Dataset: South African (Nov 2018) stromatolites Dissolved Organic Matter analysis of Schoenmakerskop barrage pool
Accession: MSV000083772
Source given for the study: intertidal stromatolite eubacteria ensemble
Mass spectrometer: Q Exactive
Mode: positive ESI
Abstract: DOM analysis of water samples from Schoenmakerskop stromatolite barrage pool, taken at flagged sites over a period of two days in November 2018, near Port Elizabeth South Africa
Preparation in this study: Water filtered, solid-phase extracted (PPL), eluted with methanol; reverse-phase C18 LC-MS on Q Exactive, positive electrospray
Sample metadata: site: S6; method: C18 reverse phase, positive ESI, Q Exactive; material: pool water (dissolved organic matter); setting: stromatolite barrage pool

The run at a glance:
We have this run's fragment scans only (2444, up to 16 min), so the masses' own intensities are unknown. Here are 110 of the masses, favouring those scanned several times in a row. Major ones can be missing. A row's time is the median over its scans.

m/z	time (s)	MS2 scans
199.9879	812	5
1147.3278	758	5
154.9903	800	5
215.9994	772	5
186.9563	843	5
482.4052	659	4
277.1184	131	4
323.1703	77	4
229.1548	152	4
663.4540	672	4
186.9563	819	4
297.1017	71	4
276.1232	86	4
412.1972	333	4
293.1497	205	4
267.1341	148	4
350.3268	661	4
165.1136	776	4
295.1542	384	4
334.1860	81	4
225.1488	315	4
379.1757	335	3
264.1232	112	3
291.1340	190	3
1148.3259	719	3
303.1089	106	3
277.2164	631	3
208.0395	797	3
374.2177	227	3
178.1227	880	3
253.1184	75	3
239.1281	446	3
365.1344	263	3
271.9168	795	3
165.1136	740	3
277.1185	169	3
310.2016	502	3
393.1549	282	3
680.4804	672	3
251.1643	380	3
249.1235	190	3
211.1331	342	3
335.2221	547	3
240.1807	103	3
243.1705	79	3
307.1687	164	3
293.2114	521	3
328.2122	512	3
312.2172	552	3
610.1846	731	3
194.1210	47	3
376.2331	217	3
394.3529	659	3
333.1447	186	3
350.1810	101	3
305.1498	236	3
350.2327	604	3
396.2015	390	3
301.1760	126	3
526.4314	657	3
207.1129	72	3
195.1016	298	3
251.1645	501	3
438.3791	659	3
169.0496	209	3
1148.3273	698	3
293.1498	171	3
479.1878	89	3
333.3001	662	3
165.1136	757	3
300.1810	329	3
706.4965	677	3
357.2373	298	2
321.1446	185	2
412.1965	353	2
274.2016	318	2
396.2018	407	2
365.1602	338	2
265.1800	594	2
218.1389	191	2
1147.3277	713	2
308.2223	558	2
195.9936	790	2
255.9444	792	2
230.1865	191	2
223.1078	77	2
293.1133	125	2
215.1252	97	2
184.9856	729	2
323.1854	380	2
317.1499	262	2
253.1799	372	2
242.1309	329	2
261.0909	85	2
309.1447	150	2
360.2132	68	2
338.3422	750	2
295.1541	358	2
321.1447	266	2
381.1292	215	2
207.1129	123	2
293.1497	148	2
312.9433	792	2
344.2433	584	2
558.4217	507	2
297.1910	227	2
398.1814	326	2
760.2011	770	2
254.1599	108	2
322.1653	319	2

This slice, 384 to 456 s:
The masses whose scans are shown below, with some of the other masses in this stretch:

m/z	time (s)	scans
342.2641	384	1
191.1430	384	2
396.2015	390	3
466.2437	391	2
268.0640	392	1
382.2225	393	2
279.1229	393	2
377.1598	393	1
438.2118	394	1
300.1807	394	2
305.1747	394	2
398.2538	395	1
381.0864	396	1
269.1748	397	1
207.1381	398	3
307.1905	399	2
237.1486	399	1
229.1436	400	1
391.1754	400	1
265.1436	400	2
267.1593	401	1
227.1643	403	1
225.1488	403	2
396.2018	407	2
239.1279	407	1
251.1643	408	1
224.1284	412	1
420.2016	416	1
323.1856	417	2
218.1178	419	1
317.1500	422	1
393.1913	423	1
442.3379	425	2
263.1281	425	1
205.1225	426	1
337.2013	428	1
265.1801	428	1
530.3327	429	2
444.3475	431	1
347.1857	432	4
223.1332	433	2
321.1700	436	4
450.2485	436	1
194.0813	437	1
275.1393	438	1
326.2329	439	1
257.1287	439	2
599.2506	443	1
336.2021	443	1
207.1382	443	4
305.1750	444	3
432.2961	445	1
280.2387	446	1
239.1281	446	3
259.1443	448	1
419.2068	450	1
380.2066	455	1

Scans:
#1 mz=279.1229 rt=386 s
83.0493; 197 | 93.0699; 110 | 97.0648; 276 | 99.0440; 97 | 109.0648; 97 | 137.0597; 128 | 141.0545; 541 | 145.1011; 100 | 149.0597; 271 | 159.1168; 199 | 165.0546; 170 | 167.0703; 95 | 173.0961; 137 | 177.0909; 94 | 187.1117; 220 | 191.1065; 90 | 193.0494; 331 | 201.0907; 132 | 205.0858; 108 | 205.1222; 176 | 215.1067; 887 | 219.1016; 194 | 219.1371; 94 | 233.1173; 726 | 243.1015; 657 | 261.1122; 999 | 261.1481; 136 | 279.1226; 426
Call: Ion formula C15H19O5+; adduct and structure open.

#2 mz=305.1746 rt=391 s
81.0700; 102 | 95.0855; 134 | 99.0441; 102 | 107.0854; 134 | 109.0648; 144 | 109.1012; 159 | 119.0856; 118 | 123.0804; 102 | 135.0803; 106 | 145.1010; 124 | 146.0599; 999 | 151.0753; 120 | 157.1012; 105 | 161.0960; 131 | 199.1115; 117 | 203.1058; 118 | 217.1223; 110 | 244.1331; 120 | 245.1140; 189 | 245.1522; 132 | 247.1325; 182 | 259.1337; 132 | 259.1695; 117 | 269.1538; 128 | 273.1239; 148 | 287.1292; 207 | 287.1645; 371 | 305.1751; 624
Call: Ion formula C18H25O4+; adduct and structure open.

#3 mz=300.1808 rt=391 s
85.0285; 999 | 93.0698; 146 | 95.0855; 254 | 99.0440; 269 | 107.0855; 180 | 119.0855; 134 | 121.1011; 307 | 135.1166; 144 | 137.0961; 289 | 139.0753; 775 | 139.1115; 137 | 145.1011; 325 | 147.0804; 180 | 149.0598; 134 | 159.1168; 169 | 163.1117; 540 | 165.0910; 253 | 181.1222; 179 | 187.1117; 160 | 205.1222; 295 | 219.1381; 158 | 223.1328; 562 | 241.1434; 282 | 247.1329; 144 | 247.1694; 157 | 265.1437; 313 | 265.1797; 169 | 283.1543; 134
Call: Ion formula C15H26NO5+; adduct and structure open.

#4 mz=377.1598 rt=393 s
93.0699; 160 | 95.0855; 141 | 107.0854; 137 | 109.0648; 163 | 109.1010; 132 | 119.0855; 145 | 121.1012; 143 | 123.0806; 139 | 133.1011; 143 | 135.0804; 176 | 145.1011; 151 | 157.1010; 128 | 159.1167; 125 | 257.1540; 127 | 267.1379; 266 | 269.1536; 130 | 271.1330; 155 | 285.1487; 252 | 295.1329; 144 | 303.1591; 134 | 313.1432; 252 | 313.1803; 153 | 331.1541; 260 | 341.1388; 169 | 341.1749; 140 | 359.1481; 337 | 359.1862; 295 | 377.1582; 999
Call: C20H25O7+; most likely C20H24O7 as [M+H]+. No structure assigned.

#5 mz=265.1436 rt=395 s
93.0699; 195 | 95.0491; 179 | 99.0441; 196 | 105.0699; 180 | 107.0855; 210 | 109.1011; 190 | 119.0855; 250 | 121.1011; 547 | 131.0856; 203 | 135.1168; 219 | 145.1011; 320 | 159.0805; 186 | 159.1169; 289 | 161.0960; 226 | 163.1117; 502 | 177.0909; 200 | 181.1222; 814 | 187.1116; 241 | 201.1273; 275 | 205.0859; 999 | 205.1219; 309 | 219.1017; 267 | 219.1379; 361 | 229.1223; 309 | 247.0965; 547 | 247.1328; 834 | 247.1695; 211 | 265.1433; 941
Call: Ion formula C15H21O4+; adduct and structure open.

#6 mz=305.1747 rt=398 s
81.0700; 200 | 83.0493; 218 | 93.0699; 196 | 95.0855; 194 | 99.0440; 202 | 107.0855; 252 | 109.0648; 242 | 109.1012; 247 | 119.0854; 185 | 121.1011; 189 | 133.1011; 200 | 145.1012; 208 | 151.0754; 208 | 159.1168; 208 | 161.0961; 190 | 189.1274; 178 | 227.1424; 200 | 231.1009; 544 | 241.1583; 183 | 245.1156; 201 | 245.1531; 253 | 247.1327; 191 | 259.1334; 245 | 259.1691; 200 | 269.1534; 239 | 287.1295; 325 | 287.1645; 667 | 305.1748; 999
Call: Ion formula C18H25O4+; adduct and structure open.

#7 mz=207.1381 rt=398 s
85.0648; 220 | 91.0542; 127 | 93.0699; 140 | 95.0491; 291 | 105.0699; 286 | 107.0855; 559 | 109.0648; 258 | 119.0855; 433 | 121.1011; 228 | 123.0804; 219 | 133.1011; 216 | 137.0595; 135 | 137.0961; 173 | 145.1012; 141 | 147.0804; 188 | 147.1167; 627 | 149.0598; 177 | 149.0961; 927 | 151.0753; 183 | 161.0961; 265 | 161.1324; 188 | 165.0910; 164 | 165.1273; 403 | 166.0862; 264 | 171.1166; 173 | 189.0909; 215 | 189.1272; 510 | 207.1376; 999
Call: Ion formula C13H19O2+; adduct and structure open.

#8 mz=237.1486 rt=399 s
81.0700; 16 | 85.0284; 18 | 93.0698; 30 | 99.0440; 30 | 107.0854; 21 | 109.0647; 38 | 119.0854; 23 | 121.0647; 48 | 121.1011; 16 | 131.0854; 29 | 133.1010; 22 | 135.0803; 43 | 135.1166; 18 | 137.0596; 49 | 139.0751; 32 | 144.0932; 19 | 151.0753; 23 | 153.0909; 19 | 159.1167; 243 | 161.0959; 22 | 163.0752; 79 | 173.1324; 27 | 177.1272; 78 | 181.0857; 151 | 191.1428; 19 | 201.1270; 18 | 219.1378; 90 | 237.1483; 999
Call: C14H21O3+; most likely C14H20O3 as [M+H]+. No structure assigned.

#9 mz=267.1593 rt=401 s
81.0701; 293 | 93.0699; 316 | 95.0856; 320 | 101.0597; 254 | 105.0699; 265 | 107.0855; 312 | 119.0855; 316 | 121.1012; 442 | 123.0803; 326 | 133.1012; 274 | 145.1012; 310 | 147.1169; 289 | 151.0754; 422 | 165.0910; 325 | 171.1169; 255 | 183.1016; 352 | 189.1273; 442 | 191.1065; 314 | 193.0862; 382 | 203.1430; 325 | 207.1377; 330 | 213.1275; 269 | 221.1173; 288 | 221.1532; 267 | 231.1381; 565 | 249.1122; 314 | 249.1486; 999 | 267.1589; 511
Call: Ion formula C15H23O4+; adduct and structure open.

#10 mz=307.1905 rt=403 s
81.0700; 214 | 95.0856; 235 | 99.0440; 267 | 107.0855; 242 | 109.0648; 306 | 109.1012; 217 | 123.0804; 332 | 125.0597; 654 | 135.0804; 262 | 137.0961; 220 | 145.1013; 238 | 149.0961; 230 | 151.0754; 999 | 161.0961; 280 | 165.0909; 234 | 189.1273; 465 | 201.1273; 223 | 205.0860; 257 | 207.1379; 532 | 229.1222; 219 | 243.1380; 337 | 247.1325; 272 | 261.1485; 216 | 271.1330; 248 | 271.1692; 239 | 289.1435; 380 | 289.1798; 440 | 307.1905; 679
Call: Ion formula C18H27O4+; adduct and structure open.

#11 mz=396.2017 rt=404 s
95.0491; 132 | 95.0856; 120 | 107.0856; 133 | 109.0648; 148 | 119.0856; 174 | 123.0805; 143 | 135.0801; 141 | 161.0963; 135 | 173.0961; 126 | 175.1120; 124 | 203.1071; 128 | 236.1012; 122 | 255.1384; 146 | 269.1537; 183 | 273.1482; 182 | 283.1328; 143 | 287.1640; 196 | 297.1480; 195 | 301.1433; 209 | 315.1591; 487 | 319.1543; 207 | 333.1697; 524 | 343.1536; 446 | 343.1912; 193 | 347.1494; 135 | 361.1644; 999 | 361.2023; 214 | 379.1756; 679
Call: C20H30NO7+; most likely C20H26O7 as [M+NH4]+. No structure assigned.

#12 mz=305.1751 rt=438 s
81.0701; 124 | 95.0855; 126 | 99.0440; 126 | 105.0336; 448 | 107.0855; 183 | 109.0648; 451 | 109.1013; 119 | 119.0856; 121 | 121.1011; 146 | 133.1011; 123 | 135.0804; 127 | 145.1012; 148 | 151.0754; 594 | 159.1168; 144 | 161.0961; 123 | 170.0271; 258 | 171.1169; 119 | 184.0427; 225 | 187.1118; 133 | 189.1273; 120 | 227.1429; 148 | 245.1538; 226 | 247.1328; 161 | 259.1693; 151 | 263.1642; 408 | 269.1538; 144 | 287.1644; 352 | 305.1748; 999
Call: Ion formula C18H25O4+; adduct and structure open.

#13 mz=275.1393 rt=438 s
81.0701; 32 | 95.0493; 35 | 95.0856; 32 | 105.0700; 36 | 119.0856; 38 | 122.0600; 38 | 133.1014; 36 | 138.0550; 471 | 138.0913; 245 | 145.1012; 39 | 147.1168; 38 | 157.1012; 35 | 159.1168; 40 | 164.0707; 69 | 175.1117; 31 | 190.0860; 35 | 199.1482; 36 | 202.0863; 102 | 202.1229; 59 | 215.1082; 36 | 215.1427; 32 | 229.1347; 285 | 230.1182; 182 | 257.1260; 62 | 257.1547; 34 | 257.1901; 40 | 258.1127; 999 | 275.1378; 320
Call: C15H19N2O3+; most likely C15H18N2O3 as [M+H]+. No structure assigned.

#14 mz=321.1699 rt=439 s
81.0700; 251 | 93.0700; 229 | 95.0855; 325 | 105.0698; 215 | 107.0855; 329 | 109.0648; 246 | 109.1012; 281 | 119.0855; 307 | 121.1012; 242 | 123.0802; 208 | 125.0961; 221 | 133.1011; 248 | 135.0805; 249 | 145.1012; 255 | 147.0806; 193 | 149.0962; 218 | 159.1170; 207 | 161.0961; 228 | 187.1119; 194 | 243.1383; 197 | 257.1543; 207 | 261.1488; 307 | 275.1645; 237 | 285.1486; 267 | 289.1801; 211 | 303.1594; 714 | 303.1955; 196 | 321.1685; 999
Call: Ion formula C18H25O5+; adduct and structure open.

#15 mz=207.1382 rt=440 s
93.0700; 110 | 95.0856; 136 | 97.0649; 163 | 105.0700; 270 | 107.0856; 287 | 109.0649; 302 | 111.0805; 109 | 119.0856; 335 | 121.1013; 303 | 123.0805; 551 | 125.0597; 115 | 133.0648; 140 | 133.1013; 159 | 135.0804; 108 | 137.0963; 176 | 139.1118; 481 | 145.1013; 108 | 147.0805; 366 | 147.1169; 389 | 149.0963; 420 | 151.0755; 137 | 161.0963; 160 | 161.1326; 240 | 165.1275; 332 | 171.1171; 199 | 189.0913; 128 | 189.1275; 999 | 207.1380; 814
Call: Ion formula C13H19O2+; adduct and structure open.

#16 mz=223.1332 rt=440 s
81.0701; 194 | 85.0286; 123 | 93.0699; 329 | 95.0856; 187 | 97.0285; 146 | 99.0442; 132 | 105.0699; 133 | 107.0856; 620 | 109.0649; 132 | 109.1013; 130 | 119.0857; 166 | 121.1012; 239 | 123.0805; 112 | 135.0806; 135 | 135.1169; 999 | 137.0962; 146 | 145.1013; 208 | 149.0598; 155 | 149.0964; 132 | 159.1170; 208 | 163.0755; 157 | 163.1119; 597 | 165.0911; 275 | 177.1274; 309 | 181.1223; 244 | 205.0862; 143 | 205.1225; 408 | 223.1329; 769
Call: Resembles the [M+H-H2O]+ spectrum of 2-(6-hydroxy-6-methyloctyl)-2H-furan-5-one (CCC(C)(O)CCCCCC1C=CC(=O)O1, m/z 209.1536); the precursor differs by +O -H2. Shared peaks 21, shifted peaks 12. That gives C13H19O3+. The formula is firmer than the structure.

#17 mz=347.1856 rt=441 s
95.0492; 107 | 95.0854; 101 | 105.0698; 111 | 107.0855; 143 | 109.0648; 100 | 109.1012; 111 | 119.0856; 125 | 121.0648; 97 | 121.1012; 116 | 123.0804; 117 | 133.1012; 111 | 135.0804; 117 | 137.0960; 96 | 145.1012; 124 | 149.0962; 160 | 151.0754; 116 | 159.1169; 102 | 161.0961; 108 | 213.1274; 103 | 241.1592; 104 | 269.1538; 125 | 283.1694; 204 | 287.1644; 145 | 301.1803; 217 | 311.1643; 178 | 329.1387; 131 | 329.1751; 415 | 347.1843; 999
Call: Ion formula C20H27O5+; adduct and structure open.

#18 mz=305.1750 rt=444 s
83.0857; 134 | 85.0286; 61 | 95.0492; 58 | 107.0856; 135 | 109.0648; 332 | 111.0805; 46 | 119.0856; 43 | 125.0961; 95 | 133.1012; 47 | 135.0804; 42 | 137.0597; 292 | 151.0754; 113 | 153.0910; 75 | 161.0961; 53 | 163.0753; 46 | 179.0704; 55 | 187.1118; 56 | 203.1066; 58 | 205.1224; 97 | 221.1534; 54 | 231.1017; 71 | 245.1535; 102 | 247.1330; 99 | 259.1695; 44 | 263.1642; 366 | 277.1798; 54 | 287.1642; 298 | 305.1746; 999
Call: Ion formula C18H25O4+; adduct and structure open. Likely class: Prenol lipids.

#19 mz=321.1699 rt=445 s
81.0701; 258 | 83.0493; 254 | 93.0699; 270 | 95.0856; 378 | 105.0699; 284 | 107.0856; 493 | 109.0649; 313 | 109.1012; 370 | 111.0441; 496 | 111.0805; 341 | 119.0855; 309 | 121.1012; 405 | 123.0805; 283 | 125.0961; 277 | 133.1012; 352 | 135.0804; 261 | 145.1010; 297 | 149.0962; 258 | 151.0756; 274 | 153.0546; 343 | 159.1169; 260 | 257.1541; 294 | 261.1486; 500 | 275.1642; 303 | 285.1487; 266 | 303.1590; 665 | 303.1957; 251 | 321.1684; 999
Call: C18H25O5+; most likely C18H24O5 as [M+H]+. No structure assigned.

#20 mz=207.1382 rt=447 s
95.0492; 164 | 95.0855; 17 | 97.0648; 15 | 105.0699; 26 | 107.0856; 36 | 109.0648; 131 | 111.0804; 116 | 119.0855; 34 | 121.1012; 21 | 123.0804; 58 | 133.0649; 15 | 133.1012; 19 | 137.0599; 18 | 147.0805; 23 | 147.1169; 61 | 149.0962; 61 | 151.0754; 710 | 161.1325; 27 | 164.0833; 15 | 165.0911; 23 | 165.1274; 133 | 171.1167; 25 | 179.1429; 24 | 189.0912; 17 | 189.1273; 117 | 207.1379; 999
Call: Ion formula C13H19O2+; adduct and structure open.

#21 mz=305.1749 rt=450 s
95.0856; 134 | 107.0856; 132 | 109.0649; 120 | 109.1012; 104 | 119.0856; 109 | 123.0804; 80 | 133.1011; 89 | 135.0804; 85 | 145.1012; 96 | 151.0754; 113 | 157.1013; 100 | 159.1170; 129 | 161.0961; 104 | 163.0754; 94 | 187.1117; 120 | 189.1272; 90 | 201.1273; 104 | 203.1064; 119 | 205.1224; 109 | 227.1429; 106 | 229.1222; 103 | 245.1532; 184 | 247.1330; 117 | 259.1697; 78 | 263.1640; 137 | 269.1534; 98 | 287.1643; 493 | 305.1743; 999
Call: Ion formula C18H25O4+; adduct and structure open.

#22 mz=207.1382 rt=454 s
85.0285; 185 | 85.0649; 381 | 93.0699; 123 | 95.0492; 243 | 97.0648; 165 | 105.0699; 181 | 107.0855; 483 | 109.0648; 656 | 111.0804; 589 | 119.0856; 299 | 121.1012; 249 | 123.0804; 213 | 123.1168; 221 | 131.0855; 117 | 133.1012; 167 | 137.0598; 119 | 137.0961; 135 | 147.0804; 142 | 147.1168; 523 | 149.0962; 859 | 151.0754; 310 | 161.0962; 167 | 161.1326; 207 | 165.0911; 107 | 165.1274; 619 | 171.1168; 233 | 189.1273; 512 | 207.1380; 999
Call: Ion formula C13H19O2+; adduct and structure open.

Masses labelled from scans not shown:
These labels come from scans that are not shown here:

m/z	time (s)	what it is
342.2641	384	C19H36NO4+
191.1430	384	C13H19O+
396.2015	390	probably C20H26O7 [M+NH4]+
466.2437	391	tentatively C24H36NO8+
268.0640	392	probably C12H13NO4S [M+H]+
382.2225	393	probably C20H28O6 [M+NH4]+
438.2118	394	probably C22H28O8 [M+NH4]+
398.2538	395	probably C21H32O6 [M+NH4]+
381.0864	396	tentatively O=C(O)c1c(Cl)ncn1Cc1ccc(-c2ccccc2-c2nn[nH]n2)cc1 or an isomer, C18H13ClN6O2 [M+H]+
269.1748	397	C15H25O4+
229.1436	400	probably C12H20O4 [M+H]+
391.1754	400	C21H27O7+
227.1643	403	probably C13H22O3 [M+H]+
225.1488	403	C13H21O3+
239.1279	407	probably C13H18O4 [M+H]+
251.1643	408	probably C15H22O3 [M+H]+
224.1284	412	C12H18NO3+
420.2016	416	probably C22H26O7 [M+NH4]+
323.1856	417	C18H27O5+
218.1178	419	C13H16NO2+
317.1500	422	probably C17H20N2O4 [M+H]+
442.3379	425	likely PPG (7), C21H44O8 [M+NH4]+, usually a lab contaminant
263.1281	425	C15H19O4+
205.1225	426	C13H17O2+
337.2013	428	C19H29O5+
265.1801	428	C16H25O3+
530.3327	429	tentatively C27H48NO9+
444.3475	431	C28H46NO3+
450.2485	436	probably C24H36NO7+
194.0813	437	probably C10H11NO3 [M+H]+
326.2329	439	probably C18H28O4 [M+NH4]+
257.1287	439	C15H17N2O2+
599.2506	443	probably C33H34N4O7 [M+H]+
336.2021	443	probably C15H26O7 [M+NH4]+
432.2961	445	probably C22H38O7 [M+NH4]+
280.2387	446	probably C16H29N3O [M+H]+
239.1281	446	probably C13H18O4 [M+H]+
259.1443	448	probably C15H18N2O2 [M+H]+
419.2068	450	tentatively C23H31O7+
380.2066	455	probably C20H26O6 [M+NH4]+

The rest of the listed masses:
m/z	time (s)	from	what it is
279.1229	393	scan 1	C15H19O5+
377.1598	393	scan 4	probably C20H24O7 [M+H]+
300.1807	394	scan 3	C15H26NO5+
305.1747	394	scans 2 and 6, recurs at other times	C18H25O4+ (perhaps background, or a peak's tail)
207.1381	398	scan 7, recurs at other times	C13H19O2+ (perhaps background, or a peak's tail)
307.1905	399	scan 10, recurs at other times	C18H27O4+ (perhaps background, or a peak's tail)
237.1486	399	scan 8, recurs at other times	probably C14H20O3 [M+H]+ (perhaps background, or a peak's tail)
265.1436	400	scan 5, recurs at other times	C15H21O4+ (perhaps background, or a peak's tail)
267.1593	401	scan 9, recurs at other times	C15H23O4+ (perhaps background, or a peak's tail)
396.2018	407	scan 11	probably C20H26O7 [M+NH4]+
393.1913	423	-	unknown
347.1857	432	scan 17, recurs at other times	C20H27O5+ (perhaps background, or a peak's tail)
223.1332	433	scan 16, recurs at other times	C13H19O3+ (perhaps background, or a peak's tail)
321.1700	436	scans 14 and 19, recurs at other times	probably C18H24O5 [M+H]+ (perhaps background, or a peak's tail)
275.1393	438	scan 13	probably C15H18N2O3 [M+H]+
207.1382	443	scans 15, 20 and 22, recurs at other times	C13H19O2+ (perhaps background, or a peak's tail)
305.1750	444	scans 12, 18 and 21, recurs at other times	C18H25O4+ (perhaps background, or a peak's tail)